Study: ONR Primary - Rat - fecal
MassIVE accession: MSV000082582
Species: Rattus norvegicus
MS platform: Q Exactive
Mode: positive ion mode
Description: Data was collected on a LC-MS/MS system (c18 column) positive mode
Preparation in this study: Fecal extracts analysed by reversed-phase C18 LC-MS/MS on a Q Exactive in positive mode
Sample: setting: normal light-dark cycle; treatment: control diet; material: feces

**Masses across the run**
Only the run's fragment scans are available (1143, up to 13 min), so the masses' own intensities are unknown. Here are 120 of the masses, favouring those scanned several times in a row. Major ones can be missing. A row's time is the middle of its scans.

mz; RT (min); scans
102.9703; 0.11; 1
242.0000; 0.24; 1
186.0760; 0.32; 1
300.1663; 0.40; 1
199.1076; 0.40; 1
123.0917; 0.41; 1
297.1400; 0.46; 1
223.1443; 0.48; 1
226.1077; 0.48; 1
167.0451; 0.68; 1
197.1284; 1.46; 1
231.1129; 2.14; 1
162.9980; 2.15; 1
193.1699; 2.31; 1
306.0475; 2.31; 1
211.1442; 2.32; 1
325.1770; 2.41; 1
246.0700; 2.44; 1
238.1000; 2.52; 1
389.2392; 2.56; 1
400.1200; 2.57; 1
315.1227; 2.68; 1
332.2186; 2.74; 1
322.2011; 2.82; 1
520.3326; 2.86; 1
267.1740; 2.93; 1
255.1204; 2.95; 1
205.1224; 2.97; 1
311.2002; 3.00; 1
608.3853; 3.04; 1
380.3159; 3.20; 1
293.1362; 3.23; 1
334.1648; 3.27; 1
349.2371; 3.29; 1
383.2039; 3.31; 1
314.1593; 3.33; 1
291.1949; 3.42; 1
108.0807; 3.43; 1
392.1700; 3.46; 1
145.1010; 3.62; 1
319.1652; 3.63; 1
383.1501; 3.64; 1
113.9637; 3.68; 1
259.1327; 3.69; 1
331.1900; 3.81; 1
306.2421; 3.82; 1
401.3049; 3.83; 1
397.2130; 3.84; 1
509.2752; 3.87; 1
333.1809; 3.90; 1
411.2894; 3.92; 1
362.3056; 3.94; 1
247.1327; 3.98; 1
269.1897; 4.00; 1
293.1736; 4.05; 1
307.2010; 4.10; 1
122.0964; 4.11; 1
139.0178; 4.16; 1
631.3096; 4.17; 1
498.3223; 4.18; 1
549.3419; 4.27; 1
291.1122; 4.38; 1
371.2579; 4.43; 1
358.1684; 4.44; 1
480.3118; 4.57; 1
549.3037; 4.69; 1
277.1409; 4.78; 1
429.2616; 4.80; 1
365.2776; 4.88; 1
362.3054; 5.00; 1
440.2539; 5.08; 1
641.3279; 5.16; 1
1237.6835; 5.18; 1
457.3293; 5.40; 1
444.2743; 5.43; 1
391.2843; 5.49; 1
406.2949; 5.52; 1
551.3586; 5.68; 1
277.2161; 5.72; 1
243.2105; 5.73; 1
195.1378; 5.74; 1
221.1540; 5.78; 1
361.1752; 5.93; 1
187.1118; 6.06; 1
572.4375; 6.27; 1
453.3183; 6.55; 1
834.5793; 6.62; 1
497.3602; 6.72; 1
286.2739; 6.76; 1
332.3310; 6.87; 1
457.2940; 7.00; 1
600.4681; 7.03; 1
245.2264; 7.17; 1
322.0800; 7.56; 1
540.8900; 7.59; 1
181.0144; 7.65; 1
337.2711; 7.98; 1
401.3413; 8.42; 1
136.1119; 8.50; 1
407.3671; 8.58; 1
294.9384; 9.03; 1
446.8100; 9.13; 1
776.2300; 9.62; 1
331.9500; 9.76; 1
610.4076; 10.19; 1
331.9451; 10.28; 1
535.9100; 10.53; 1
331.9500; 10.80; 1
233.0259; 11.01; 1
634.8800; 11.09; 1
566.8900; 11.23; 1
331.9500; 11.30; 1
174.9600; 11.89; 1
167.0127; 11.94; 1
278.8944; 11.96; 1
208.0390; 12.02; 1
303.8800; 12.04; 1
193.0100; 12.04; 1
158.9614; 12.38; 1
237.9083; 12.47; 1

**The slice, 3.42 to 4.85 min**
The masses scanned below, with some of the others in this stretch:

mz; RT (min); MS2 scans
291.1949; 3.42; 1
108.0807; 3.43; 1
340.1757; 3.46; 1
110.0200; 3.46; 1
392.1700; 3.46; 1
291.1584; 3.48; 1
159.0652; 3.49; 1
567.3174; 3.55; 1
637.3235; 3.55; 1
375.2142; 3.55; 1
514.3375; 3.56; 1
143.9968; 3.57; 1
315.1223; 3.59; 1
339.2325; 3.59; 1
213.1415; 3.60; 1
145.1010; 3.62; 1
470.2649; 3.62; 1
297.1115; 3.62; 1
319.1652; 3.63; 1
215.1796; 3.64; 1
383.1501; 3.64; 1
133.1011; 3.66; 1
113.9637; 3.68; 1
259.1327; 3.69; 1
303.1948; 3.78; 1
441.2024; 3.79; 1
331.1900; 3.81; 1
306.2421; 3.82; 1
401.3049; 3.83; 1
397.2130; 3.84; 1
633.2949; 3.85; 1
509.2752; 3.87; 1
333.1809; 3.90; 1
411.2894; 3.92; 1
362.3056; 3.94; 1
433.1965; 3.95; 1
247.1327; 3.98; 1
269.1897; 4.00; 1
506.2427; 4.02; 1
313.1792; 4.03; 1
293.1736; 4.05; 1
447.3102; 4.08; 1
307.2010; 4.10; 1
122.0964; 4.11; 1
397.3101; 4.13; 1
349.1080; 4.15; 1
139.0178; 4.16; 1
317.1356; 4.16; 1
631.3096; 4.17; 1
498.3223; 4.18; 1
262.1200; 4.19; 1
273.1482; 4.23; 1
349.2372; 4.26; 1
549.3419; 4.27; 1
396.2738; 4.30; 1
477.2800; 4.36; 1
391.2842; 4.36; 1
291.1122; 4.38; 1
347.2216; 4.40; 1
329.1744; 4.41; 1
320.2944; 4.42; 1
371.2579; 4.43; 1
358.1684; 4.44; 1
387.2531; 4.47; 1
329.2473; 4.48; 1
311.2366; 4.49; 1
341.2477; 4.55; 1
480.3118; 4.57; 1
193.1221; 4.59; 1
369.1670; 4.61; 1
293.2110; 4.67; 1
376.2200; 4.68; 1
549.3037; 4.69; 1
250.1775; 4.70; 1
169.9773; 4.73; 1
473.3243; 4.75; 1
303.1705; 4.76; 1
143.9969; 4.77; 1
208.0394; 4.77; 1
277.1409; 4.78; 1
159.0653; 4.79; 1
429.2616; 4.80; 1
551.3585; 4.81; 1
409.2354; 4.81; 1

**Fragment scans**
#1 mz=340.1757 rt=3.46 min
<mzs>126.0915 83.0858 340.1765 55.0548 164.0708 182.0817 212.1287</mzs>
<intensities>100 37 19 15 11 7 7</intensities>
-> Best ion formula, uncertain: C17H26NO6+. A better scan would help confirm this.

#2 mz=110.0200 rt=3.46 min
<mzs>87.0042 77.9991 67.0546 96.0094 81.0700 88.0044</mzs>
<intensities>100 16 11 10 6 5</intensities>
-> Reads as inorganic or metal-containing ion. A better scan would help confirm this.

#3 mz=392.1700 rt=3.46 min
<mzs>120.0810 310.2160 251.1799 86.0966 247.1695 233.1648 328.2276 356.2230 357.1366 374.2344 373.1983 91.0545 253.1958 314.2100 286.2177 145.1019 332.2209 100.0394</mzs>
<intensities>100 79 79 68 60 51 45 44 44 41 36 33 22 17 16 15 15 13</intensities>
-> Best ion formula, uncertain: C20H26NO7+. A better scan would help confirm this.

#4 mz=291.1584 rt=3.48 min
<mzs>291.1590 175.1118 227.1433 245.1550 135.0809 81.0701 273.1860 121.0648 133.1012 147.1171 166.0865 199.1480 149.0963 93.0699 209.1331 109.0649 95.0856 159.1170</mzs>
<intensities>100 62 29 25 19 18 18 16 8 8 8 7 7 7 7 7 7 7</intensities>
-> Best ion formula, uncertain: C17H23O4+.

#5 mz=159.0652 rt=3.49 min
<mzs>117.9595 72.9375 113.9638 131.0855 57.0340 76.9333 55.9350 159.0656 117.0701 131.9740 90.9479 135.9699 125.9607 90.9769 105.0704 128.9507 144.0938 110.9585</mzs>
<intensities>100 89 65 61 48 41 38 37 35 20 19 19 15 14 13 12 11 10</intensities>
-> Best ion formula, uncertain: C7H11O4+. A better scan would help confirm this. Some main peaks are unassigned, so the spectrum may be mixed.

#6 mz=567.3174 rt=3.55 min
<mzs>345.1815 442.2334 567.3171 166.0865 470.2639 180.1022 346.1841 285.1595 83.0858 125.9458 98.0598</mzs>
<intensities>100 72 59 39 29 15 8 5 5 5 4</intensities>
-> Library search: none. Tentative formulas, best first: C31H43N4O6+ 0.16.

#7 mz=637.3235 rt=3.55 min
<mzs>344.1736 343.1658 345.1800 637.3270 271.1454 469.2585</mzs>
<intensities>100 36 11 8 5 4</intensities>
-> Best ion formula, uncertain: C34H45N4O8+. Another ion of the same compound would help confirm this.

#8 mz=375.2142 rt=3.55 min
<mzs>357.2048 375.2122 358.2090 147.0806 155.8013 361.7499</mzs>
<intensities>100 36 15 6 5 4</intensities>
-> [M+Na]+ of C20H32O5; a weak lead is Prostaglandin E2, CCCCCC(O)C=CC1C(O)CC(=O)C1CC=CCCCC(=O)O or something close to it.
Chance of each structure for C20H32O5 [M+Na]+: Prostaglandin E2, CCCCCC(O)C=CC1C(O)CC(=O)C1CC=CCCCC(=O)O 0.49; PGI2, CCCCCC(O)C=CC1C(O)CC2OC(=CCCCC(=O)O)CC21 0.17; PGD2 (LMFA03010004), CCCCCC(O)C=CC1C(=O)CC(O)C1CC=CCCCC(=O)O 0.13; other 0.21

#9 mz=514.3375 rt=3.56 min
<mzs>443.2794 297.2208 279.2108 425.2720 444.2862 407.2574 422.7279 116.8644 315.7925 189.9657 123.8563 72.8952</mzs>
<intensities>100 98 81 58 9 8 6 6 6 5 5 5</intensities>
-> C27H48NO8+; most likely C27H44O8 as [M+NH4]+. No structure assigned.

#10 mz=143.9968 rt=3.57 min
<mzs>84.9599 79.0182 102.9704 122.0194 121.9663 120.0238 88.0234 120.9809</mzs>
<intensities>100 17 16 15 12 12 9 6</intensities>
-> Reads as inorganic or metal-containing ion. A better scan would help confirm this.

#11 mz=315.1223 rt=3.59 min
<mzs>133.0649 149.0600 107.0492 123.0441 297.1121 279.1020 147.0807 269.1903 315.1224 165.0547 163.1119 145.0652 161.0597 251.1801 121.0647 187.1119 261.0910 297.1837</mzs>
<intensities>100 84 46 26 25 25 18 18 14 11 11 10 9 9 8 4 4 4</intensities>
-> C18H19O5+; most likely C18H18O5 as [M+H]+. No structure assigned. Likely class: Furanoid lignans.
Chance of each structure for C18H18O5 [M+H]+: 5-Hydroxyenterolactone, O=C1OCC(Cc2cccc(O)c2)C1Cc1cc(O)cc(O)c1 0.26; 4'-Hydroxyenterolactone, O=C1OCC(Cc2ccc(O)c(O)c2)C1Cc1cccc(O)c1 0.10; 4-Hydroxyenterolactone, O=C1OCC(Cc2cccc(O)c2)C1Cc1ccc(O)c(O)c1 0.08; 6'-Hydroxyenterolactone, O=C1OCC(Cc2cc(O)ccc2O)C1Cc1cccc(O)c1 0.04; 6-Hydroxyenterolactone, O=C1OCC(Cc2cccc(O)c2)C1Cc1cc(O)ccc1O 0.04; other 0.48

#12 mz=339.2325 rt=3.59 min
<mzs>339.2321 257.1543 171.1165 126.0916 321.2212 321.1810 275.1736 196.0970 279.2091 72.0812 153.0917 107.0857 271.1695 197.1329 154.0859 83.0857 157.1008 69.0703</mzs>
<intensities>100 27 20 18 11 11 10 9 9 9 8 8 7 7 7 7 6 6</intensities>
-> Best ion formula, uncertain: C23H31O2+. A better scan would help confirm this.
Chance of each structure: Rostafuroxin, CC12CCC(O)CC1CCC1C2CCC2(C)C(O)(c3ccoc3)CCC12O as [M+H-2H2O]+ 0.08; C=C1C=C2CCC3C(=CCC4(C)C3CCC43CCC(=O)O3)C2(C)CC1 as [M+H]+ 0.07; C=C1C=C2CC(C)C3C(=CCC4C3CCC43CCC(=O)O3)C2(C)CC1 as [M+H]+ 0.06; CC(=CC1(C)C(c2ccccc2)C=C(C)C2C(C)CC(C)C21)C(=O)O as [M+H]+ 0.03; other 0.76

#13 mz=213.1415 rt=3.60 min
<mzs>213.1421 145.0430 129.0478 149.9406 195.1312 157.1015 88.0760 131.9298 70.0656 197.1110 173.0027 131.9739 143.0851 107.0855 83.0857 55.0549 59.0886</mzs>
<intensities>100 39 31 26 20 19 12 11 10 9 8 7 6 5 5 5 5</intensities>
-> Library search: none. Formula: undetermined. Mass differences fit H2O to 195.1312. Low-mass fragments fit 107.0855 C8H11+, 83.0857 C6H11+, 70.0656 C4H8N+, 55.0549 C4H7+. Possible markers: 70.0656 (proline immonium).

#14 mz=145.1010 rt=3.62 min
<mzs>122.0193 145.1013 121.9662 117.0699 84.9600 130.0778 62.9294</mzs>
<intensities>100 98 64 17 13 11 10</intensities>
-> Ion formula C11H13+; adduct and structure open. A better scan would help confirm this. Some main peaks are unassigned, so the spectrum may be mixed.

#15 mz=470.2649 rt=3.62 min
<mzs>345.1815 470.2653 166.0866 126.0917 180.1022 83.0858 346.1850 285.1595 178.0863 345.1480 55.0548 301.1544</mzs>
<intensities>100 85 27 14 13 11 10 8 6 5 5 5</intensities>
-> Best ion formula, uncertain: C26H36N3O5+. May be an in-source fragment.

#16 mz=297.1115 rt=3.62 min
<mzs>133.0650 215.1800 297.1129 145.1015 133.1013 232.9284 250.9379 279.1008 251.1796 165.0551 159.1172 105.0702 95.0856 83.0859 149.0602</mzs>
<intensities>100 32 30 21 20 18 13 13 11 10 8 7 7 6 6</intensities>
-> Elutes with scan 11, and the two masses fit one molecule, C18H18O5, as [M+H]+ there and [M+H-H2O]+ here. That would make the ion C18H17O4+.
Chance of each structure for C18H18O5 [M+H-H2O]+: 4-Hydroxyenterolactone, O=C1OCC(Cc2cccc(O)c2)C1Cc1ccc(O)c(O)c1 0.06; 5-Hydroxyenterolactone, O=C1OCC(Cc2cccc(O)c2)C1Cc1cc(O)cc(O)c1 0.04; other 0.90

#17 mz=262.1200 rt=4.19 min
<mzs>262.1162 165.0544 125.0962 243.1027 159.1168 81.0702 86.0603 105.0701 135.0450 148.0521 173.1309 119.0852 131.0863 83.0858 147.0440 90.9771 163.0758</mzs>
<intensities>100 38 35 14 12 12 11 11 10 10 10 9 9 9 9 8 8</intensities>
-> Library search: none. Tentative formulas, best first: C11H21NO4P+ 0.63. Low-mass fragments fit 125.0962 C8H13O+, 105.0701 C8H9+, 86.0603 C4H8NO+, 81.0702 C6H9+.

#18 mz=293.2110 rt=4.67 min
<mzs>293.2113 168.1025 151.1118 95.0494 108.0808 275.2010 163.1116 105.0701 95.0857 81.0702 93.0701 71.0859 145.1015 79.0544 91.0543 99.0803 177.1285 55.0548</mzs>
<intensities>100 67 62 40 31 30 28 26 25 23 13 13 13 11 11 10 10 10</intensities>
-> Ion formula C18H29O3+; adduct and structure open.

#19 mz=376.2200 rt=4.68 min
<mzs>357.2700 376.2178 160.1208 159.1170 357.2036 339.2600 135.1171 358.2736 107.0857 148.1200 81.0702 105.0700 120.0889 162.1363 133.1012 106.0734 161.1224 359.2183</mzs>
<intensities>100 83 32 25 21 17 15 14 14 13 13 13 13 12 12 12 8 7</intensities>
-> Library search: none. Formula: undetermined. Low-mass fragments fit 159.1170 C12H15+, 135.1171 C10H15+, 107.0857 C8H11+, 105.0700 C8H9+, 81.0702 C6H9+.

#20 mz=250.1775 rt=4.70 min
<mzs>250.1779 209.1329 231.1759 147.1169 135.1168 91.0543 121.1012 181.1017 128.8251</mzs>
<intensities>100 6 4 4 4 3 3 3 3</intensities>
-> Ion formula C13H25NNaO2+; adduct and structure open. Another ion of the same compound would help confirm this.

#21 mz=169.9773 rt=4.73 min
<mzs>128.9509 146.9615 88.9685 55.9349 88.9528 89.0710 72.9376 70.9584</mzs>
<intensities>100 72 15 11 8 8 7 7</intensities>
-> Reads as inorganic or metal-containing ion.

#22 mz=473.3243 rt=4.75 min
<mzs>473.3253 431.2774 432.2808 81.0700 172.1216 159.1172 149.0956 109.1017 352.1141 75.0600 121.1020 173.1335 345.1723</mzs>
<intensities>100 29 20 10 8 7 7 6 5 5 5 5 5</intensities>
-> Best ion formula, uncertain: C29H45O5+. A better scan would help confirm this.

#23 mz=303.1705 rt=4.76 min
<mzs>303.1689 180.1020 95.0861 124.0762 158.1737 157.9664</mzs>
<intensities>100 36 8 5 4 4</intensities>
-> C17H23N2O3+; most likely C17H22N2O3 as [M+H]+. No structure assigned.
Chance of each structure for C17H22N2O3 [M+H]+: CCCn1c(C)cc(=O)c(O)c1CNc1ccc(OC)cc1 0.24; other 0.76

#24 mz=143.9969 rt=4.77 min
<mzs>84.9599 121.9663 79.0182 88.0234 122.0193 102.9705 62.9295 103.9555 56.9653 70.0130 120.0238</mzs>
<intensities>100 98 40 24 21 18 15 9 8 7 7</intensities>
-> Reads as inorganic or metal-containing ion. A better scan would help confirm this.

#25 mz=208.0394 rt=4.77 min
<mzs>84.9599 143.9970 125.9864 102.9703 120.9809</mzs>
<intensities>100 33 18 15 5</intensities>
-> Probably not a sample metabolite as such: calcium adduct ion, CaC7H10N3O2+.

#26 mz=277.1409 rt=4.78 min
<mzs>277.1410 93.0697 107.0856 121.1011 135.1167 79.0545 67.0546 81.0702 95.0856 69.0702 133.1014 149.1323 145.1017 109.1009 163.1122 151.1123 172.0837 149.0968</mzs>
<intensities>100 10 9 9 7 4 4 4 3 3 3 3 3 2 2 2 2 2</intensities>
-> C14H22NaO4+; most likely C14H22O4 as [M+Na]+. No structure assigned.

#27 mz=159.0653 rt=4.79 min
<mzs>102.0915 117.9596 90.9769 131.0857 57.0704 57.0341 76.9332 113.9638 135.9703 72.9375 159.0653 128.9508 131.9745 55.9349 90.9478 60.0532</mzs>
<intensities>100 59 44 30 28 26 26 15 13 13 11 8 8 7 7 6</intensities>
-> Best ion formula, uncertain: C7H11O4+. The call may need more than this one scan.

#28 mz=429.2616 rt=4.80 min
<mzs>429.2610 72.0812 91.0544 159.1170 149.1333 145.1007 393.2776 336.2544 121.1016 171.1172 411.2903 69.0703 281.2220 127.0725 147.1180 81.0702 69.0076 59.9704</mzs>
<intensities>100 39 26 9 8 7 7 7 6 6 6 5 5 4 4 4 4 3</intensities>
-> C24H38NaO5+; most likely C24H38O5 as [M+Na]+. No structure assigned. A better scan would help confirm this.
Chance of each structure for C24H38O5 [M+Na]+: 3-alpha-7-beta-12-keto, CC(CCC(=O)O)C1CCC2C3C(O)CC4CC(O)CCC4(C)C3CC(=O)C12C 0.12; other 0.88

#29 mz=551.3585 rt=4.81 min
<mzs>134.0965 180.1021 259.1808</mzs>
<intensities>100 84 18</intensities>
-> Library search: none. Tentative formulas, best first: C32H47N4O4+ 0.14. Low-mass fragments fit 134.0965 C9H12N+.

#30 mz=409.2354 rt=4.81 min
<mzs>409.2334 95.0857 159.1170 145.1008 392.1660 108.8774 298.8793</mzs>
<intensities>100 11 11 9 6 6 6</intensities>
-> [M+Na]+ of C24H34O4; best candidate, uncertain: Algestone acetonide, CC(=O)C12OC(C)(C)OC1CC1C3CCC4=CC(=O)CCC4(C)C3CCC12C.
Chance of each structure for C24H34O4 [M+Na]+: Algestone acetonide, CC(=O)C12OC(C)(C)OC1CC1C3CCC4=CC(=O)CCC4(C)C3CCC12C 0.56; CC(=O)C12OC1CC1C3CC=C4C5OC(C)(C)OC5CCC4(C)C3CCC12C 0.08; CC(=O)C1CCC2(C)C3CC=C4C(CC(O)C(=O)C4(C)C)C3(C)C(=O)CC12C 0.03; other 0.33

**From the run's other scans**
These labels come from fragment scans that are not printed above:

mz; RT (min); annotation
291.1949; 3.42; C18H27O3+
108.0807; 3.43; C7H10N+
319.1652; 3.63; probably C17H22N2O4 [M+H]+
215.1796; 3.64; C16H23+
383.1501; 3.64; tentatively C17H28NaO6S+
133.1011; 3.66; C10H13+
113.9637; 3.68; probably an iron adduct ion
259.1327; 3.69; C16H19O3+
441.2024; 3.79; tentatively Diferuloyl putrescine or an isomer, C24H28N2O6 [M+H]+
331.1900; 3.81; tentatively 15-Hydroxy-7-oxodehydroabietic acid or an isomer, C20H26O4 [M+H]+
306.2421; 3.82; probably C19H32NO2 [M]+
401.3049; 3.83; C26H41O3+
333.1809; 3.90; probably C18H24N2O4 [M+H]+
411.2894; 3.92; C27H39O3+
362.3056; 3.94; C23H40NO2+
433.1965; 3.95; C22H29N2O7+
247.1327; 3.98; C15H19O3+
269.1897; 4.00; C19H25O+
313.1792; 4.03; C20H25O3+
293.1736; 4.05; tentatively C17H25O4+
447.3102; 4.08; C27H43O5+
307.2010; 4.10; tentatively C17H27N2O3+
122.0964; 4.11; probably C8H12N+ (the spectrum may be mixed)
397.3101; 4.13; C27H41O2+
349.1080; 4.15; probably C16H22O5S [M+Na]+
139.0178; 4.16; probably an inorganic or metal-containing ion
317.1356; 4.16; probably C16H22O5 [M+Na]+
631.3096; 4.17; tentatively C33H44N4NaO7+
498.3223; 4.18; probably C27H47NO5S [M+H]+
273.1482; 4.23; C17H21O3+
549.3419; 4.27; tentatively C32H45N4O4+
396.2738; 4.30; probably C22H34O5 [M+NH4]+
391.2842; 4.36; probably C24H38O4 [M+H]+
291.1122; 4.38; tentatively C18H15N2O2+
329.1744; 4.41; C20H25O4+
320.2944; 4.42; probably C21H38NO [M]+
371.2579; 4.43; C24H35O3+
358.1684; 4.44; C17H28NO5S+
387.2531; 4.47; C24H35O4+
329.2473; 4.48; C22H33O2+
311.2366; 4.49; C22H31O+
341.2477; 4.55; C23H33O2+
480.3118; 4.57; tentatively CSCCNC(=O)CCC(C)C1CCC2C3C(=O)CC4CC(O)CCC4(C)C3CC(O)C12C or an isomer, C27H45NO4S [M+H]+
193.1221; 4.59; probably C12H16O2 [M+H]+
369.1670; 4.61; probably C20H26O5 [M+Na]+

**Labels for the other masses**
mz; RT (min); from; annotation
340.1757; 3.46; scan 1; tentatively C17H26NO6+
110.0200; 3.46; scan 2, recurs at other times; probably an inorganic or metal-containing ion (perhaps background, or a peak's tail)
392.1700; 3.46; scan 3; tentatively C20H26NO7+
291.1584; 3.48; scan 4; tentatively C17H23O4+
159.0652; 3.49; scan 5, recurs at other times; tentatively C7H11O4+ (the spectrum may be mixed) (perhaps background, or a peak's tail)
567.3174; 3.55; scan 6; unknown
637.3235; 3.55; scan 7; tentatively C34H45N4O8+
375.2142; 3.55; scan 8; tentatively Prostaglandin E2 or an isomer, C20H32O5 [M+Na]+
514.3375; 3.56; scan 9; probably C27H44O8 [M+NH4]+
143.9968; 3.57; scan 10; probably an inorganic or metal-containing ion
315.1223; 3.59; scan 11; probably C18H18O5 [M+H]+
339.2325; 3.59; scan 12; tentatively C23H31O2+
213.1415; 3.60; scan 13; unknown
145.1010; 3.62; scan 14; probably C11H13+ (the spectrum may be mixed)
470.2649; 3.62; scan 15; tentatively C26H36N3O5+
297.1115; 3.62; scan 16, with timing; probably [M+H-H2O]+ of the molecule that gives 315.1223 (C18H18O5)
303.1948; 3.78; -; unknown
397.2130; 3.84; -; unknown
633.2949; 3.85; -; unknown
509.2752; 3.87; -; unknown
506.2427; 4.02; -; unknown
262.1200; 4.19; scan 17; unknown
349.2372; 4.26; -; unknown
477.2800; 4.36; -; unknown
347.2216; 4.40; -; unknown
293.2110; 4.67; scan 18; C18H29O3+
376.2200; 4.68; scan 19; unknown
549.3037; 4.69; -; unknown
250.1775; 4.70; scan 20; probably C13H25NNaO2+
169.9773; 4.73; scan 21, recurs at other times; probably an inorganic or metal-containing ion (perhaps background, or a peak's tail)
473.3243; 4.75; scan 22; tentatively C29H45O5+
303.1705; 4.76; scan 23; probably C17H22N2O3 [M+H]+
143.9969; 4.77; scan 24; probably an inorganic or metal-containing ion
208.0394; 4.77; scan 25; probably a calcium adduct ion
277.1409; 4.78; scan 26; probably C14H22O4 [M+Na]+
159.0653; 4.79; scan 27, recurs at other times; tentatively C7H11O4+ (perhaps background, or a peak's tail)
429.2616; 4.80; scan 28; probably C24H38O5 [M+Na]+
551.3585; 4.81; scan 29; unknown
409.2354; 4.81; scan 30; tentatively Algestone acetonide, C24H34O4 [M+Na]+

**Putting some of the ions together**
- At 3.59 min, 2 masses probably come from one molecule, C18H18O5: 315.1223 [M+H]+ and 297.1115 [M+H-H2O]+.